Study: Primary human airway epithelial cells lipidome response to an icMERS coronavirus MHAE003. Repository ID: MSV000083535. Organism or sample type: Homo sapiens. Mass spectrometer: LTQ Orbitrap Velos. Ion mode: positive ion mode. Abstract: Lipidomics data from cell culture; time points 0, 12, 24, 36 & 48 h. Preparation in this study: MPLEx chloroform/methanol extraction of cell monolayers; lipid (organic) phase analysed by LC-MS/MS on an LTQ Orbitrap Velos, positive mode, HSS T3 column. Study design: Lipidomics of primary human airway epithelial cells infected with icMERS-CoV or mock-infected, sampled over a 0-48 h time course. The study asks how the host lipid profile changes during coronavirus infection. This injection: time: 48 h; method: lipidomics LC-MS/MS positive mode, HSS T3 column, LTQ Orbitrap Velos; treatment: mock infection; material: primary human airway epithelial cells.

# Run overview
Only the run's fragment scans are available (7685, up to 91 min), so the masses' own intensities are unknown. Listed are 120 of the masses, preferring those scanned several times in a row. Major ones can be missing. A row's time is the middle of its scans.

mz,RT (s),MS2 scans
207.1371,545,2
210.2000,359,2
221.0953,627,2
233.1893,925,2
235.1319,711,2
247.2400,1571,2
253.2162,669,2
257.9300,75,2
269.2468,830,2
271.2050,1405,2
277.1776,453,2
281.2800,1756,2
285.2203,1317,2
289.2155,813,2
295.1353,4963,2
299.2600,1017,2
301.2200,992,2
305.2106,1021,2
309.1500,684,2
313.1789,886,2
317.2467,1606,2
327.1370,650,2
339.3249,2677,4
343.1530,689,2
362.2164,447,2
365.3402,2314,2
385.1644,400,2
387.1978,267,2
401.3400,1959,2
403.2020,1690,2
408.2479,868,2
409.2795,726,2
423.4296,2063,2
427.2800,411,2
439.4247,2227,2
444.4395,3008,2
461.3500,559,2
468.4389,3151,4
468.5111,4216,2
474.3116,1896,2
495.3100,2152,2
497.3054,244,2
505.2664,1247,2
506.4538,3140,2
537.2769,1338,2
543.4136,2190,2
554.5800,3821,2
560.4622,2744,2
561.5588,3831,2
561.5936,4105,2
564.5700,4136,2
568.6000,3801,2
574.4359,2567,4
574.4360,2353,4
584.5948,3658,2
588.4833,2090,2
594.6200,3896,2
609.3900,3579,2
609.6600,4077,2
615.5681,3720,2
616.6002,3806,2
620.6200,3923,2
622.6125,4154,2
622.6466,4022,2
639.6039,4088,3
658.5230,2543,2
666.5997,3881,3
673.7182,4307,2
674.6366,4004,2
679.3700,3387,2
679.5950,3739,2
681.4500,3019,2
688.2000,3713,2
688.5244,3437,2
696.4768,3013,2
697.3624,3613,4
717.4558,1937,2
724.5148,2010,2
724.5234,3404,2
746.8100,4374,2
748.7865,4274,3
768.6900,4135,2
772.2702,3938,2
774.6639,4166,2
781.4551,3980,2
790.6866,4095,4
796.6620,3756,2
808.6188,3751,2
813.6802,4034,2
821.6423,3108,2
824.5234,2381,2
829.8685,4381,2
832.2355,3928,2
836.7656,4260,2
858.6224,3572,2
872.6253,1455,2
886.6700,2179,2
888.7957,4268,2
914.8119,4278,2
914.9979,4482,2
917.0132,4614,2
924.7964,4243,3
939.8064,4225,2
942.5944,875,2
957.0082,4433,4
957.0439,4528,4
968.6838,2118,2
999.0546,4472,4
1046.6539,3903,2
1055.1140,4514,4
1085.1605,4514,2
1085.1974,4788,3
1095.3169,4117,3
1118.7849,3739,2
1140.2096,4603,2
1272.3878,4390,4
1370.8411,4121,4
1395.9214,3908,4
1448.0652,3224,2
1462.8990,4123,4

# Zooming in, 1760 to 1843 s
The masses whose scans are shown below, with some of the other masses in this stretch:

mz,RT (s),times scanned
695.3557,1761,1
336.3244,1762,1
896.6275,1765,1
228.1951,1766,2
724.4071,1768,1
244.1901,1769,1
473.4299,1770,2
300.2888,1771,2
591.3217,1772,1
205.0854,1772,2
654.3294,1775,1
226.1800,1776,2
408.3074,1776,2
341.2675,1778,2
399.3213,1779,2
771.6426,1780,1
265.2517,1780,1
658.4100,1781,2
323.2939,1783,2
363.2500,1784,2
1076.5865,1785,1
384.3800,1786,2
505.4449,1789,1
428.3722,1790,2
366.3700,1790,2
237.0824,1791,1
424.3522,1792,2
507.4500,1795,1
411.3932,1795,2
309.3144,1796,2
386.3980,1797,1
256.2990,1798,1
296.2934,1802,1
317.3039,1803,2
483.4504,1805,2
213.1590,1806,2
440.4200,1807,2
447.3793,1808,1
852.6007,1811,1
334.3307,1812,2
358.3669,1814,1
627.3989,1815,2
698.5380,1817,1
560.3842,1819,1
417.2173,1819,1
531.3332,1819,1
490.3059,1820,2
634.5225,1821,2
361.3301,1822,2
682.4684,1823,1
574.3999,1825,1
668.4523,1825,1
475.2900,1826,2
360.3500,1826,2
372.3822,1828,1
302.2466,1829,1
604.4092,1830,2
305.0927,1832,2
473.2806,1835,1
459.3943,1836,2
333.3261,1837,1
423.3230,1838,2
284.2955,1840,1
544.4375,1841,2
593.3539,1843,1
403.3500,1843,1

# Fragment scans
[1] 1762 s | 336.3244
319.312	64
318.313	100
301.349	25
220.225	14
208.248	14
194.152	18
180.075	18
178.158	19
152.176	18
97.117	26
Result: Tentative composition C22H42NO+. Some main peaks are unassigned, so the spectrum may be mixed.

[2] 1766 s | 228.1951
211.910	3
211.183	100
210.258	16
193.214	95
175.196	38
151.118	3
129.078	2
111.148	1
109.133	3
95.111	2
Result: Tentative composition C13H26NO2+. A better scan would help confirm this. Some main peaks are unassigned, so the spectrum may be mixed.

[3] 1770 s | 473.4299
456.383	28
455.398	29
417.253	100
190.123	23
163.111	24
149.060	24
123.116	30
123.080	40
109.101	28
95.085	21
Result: By mass alone: 123.116 C9H15+, 109.101 C8H13+, 95.085 C7H11+.

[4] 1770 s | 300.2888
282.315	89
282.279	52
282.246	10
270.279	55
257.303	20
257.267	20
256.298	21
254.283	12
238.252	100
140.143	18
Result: Tentative composition C18H38NO2+. Estimated probability 0.83.
Structure candidates for C18H37NO2 [M+H]+, most likely first:
2-[2-hydroxyethyl(tetradec-1-enyl)amino]ethanol, CCCCCCCCCCCCC=CN(CCO)CCO: 14%
something else: 86%
Peaks:
282.279 C18H36NO+ (H2O lost)
270.279 C17H36NO+ (CH2O lost)
256.298 C17H38N+ (CO2 lost)
254.283 C17H36N+ (CH2O2 lost)
238.252 C16H32N+ (C2H6O2 lost)
140.143 C9H18N+ (C9H20O2 lost)

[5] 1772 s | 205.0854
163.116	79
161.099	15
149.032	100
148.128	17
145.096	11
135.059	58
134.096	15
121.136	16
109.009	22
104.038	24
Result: The ion is C12H13O3+. A better scan would help confirm this. Some main peaks are unassigned, so the spectrum may be mixed.

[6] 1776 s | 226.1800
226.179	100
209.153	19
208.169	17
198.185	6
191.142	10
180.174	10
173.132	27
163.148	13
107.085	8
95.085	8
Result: The ion is C13H24NO2+. Estimated probability 1.00.
Peaks:
226.179 precursor
209.153 C13H21O2+ (NH3 lost)
208.169 C13H22NO+ (H2O lost)
198.185 C12H24NO+ (CO lost)
191.142 C13H19O+ (H2O + NH3 lost)
180.174 C12H22N+ (CH2O2 lost)
173.132 C13H17+ (2 H2O + NH3 lost)
163.148 C12H19+ (CH5NO2 lost)
107.085 C8H11+ (C5H13NO2 lost)
95.085 C7H11+ (C6H13NO2 lost)

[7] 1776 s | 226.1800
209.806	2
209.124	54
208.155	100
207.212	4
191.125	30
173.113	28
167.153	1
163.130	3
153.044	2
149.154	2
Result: The ion is C13H24NO2+. A better scan would help confirm this. Some main peaks are unassigned, so the spectrum may be mixed.

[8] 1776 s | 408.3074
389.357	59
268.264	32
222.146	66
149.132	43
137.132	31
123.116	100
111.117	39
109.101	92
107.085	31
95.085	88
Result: By mass alone: 149.132 C11H17+, 137.132 C10H17+, 123.116 C9H15+, 111.117 C8H15+, 109.101 C8H13+, 107.085 C8H11+, 95.085 C7H11+. Candidate ion formulas, none certain: C24H42NO4+, score 0.25.

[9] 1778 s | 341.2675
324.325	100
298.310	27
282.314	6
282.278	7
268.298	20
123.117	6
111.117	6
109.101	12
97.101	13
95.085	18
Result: Tentative composition C20H37O4+. A better scan would help confirm this. Some main peaks are unassigned, so the spectrum may be mixed.

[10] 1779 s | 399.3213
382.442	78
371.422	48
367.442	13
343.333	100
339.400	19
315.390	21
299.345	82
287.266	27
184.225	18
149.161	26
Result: Tentative composition C27H43O2+. A better scan would help confirm this. Some main peaks are unassigned, so the spectrum may be mixed.

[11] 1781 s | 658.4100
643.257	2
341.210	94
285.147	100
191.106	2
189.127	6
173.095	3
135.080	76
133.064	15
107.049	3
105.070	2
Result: Ion C41H56NO6+, likely [M+NH4]+ of C41H52O6; structure open. Estimated probability 0.87.
Structure candidates for C41H52O6 [M+NH4]+, most likely first:
CC(C)(C)c1ccc(OCC(O)COc2ccc(C(C)(C)c3ccc(OCC(O)COc4ccc(C(C)(C)C)cc4)cc3)cc2)cc1 (in silico): 22%
something else: 78%
Peaks:
341.210 C22H29O3+
285.147 C18H21O3+
189.127 C13H17O+
135.080 C9H11O+
133.064 C9H9O+

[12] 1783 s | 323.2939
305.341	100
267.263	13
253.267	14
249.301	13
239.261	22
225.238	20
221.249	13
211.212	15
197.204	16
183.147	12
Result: The ion is C21H39O2+. A better scan would help confirm this. Some main peaks are unassigned, so the spectrum may be mixed.

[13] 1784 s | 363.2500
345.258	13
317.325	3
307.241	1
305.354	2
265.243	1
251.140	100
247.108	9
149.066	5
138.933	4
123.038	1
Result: The ion is C20H36NaO4+. A better scan would help confirm this. Some main peaks are unassigned, so the spectrum may be mixed.

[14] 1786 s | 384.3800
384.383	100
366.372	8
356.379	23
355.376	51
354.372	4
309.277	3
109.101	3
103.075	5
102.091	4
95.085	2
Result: Tentative composition C24H50NO2+.

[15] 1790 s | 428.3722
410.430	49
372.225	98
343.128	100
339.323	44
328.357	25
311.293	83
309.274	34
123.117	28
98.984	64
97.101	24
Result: Tentative composition C25H50NO4+.

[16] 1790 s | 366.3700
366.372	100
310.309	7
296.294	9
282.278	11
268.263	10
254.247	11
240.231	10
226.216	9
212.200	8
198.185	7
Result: Ion C24H48NO+, likely [M+H]+ of C24H47NO; structure open. Estimated probability 0.98.
Peaks:
366.372 precursor
310.309 C20H40NO+ (C4H8 lost)
296.294 C19H38NO+ (C5H10 lost)
282.278 C18H36NO+ (C6H12 lost)
268.263 C17H34NO+ (C7H14 lost)
254.247 C16H32NO+ (C8H16 lost)
240.231 C15H30NO+ (C9H18 lost)
226.216 C14H28NO+ (C10H20 lost)
212.200 C13H26NO+ (C11H22 lost)
198.185 C12H24NO+ (C12H24 lost)

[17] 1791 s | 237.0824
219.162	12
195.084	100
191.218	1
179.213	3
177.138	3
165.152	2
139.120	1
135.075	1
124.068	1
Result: Likely inorganic or metal-containing ion. A better scan would help confirm this. Estimated probability 0.91.

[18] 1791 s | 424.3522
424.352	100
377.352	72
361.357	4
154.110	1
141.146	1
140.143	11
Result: By mass alone: 140.143 C9H18N+. Candidate ion formulas, none certain: C24H46N3O3+, score 0.35.

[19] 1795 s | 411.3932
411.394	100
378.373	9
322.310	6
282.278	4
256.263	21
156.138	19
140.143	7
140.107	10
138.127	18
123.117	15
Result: Tentative composition C25H51N2O2+. Estimated probability 0.63.
Structure candidates for C25H50N2O2 [M+H]+, most likely first:
CCCCCCCCCCCCCCCC(=O)NC1CC(C)(C)N(O)C(C)(C)C1: 15%
CCCCCCCCCCCC(=O)N(CCCC)C1CC(C)(C)N(O)C(C)(C)C1: 5%
something else: 80%
Peaks:
411.394 precursor
322.310 C21H40NO+ (C4H11NO lost)
282.278 C18H36NO+ (C7H15NO lost)
256.263 C16H34NO+ (C9H17NO lost)
156.138 C9H18NO+
140.143 C9H18N+
140.107 C8H14NO+
138.127 C9H16N+
123.117 C9H15+

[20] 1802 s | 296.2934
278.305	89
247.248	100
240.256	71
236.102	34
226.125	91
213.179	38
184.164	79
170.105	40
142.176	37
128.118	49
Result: Tentative composition C19H38NO+. A better scan would help confirm this. Some main peaks are unassigned, so the spectrum may be mixed.

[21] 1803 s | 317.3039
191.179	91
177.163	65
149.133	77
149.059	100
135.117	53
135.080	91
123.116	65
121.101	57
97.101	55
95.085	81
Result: Tentative composition C19H41O3+. A better scan would help confirm this.

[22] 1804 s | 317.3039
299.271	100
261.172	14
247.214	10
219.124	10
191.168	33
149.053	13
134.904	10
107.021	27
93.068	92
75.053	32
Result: Tentative composition C19H41O3+. Some main peaks are unassigned, so the spectrum may be mixed.

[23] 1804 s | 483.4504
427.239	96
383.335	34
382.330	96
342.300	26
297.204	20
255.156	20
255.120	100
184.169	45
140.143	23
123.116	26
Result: By mass alone: 140.143 C9H18N+, 123.116 C9H15+.

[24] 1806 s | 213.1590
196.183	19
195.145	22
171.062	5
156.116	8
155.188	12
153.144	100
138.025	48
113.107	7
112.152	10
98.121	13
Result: The ion is C11H21N2O2+. A better scan would help confirm this. Some main peaks are unassigned, so the spectrum may be mixed.

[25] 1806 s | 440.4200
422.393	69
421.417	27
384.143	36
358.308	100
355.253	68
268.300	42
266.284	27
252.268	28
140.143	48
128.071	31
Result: By mass alone: 140.143 C9H18N+, 128.071 C6H10NO2+.

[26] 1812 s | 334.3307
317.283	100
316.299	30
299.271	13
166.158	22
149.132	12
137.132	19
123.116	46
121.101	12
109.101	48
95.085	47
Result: By mass alone: 123.116 C9H15+, 121.101 C9H13+, 109.101 C8H13+, 95.085 C7H11+.

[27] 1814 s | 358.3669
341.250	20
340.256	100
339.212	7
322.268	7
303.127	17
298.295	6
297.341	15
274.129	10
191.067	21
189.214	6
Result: Tentative composition C22H48NO2+.

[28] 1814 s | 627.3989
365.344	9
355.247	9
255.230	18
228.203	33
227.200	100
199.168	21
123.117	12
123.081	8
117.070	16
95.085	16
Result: By mass alone: 123.117 C9H15+, 123.081 C8H11O+, 117.070 C9H9+, 95.085 C7H11+.

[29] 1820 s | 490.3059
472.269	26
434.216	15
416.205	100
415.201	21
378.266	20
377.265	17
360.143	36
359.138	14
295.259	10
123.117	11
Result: Tentative composition C28H45NO4P+. This ion alone may not settle the call.

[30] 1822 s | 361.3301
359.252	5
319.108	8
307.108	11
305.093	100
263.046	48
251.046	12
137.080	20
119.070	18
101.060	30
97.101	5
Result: By mass alone: 119.070 C5H11O3+, 97.101 C7H13+.

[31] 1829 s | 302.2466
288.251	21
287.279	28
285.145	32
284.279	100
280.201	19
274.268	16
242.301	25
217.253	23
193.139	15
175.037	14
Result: Tentative composition C20H32NO+. Some main peaks are unassigned, so the spectrum may be mixed.

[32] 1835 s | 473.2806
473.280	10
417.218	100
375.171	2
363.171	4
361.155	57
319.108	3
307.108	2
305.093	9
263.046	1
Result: Ion C28H42O4P+, likely [M+H]+ of C28H41O4P; structure open. Estimated probability 0.92.
Structure candidates for C28H41O4P [M+H]+, most likely first:
CC(C)(C)c1cc2c(c(C(C)(C)C)c1)OP(=O)(O)Oc1c-2cc(C(C)(C)C)cc1C(C)(C)C: 49%
CCCc1cc2c(c(C(C)(C)C)c1)OP(=O)(O)Oc1c(cc(CCC)cc1C(C)(C)C)CC2: 3%
something else: 48%
Peaks:
473.280 precursor
417.218 C24H34O4P+ (C4H8 lost)
361.155 C20H26O4P+ (C8H16 lost)
305.093 C16H18O4P+ (C12H24 lost)

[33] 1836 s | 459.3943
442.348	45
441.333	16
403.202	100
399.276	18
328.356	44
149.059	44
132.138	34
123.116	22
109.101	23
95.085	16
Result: By mass alone: 132.138 C7H18NO+, 123.116 C9H15+, 109.101 C8H13+, 95.085 C7H11+.

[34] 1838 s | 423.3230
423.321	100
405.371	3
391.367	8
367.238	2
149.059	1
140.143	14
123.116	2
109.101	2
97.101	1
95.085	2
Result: Tentative composition C27H44NaO2+. This ion alone may not settle the call.

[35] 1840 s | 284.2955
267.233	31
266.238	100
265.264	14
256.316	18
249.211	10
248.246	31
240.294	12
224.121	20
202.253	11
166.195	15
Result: Tentative composition C18H38NO+. A better scan would help confirm this. Some main peaks are unassigned, so the spectrum may be mixed.

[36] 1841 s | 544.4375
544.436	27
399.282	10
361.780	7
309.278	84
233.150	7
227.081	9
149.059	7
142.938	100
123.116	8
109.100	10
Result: Tentative composition C34H58NO4+. A better scan would help confirm this.

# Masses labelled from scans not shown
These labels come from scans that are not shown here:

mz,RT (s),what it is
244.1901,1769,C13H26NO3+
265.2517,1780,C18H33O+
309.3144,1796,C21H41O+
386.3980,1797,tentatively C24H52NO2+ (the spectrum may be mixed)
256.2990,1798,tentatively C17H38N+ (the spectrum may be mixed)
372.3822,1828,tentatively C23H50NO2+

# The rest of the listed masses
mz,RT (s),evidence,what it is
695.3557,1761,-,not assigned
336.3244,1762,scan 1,tentatively C22H42NO+ (the spectrum may be mixed)
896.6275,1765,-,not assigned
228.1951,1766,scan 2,tentatively C13H26NO2+ (the spectrum may be mixed)
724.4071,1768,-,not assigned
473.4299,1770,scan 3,not assigned
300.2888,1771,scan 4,tentatively C18H38NO2+
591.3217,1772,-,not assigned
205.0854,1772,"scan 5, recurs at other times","probably C12H13O3+ (the spectrum may be mixed) (perhaps background, or a peak's tail)"
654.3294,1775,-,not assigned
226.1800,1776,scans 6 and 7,C13H24NO2+
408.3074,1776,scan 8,not assigned
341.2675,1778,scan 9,tentatively C20H37O4+ (the spectrum may be mixed)
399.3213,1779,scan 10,tentatively C27H43O2+ (the spectrum may be mixed)
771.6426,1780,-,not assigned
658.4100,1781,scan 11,probably C41H52O6 [M+NH4]+
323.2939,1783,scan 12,probably C21H39O2+ (the spectrum may be mixed)
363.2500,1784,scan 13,probably C20H36NaO4+ (the spectrum may be mixed)
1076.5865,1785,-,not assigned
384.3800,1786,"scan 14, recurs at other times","tentatively C24H50NO2+ (perhaps background, or a peak's tail)"
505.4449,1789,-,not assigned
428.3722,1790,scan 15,tentatively C25H50NO4+
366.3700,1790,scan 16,probably C24H47NO [M+H]+
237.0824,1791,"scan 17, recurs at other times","probably an inorganic or metal-containing ion (perhaps background, or a peak's tail)"
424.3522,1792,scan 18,not assigned
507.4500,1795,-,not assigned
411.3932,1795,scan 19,tentatively C25H51N2O2+
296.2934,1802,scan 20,tentatively C19H38NO+ (the spectrum may be mixed)
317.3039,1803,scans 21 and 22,tentatively C19H41O3+
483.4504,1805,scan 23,not assigned
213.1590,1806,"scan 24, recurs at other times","probably C11H21N2O2+ (the spectrum may be mixed) (perhaps background, or a peak's tail)"
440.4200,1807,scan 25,not assigned
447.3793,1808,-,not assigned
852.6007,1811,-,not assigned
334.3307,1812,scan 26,not assigned
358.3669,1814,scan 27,tentatively C22H48NO2+
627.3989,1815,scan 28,not assigned
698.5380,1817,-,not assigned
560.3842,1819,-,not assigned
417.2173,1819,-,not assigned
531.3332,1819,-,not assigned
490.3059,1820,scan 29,tentatively C28H45NO4P+
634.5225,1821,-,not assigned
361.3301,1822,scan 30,not assigned
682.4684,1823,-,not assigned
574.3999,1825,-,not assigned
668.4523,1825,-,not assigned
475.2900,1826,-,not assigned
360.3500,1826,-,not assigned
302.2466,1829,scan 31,tentatively C20H32NO+ (the spectrum may be mixed)
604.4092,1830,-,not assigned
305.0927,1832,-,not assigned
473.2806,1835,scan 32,probably C28H41O4P [M+H]+
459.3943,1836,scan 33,not assigned
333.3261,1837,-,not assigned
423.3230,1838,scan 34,tentatively C27H44NaO2+
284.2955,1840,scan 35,tentatively C18H38NO+ (the spectrum may be mixed)
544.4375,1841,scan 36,tentatively C34H58NO4+
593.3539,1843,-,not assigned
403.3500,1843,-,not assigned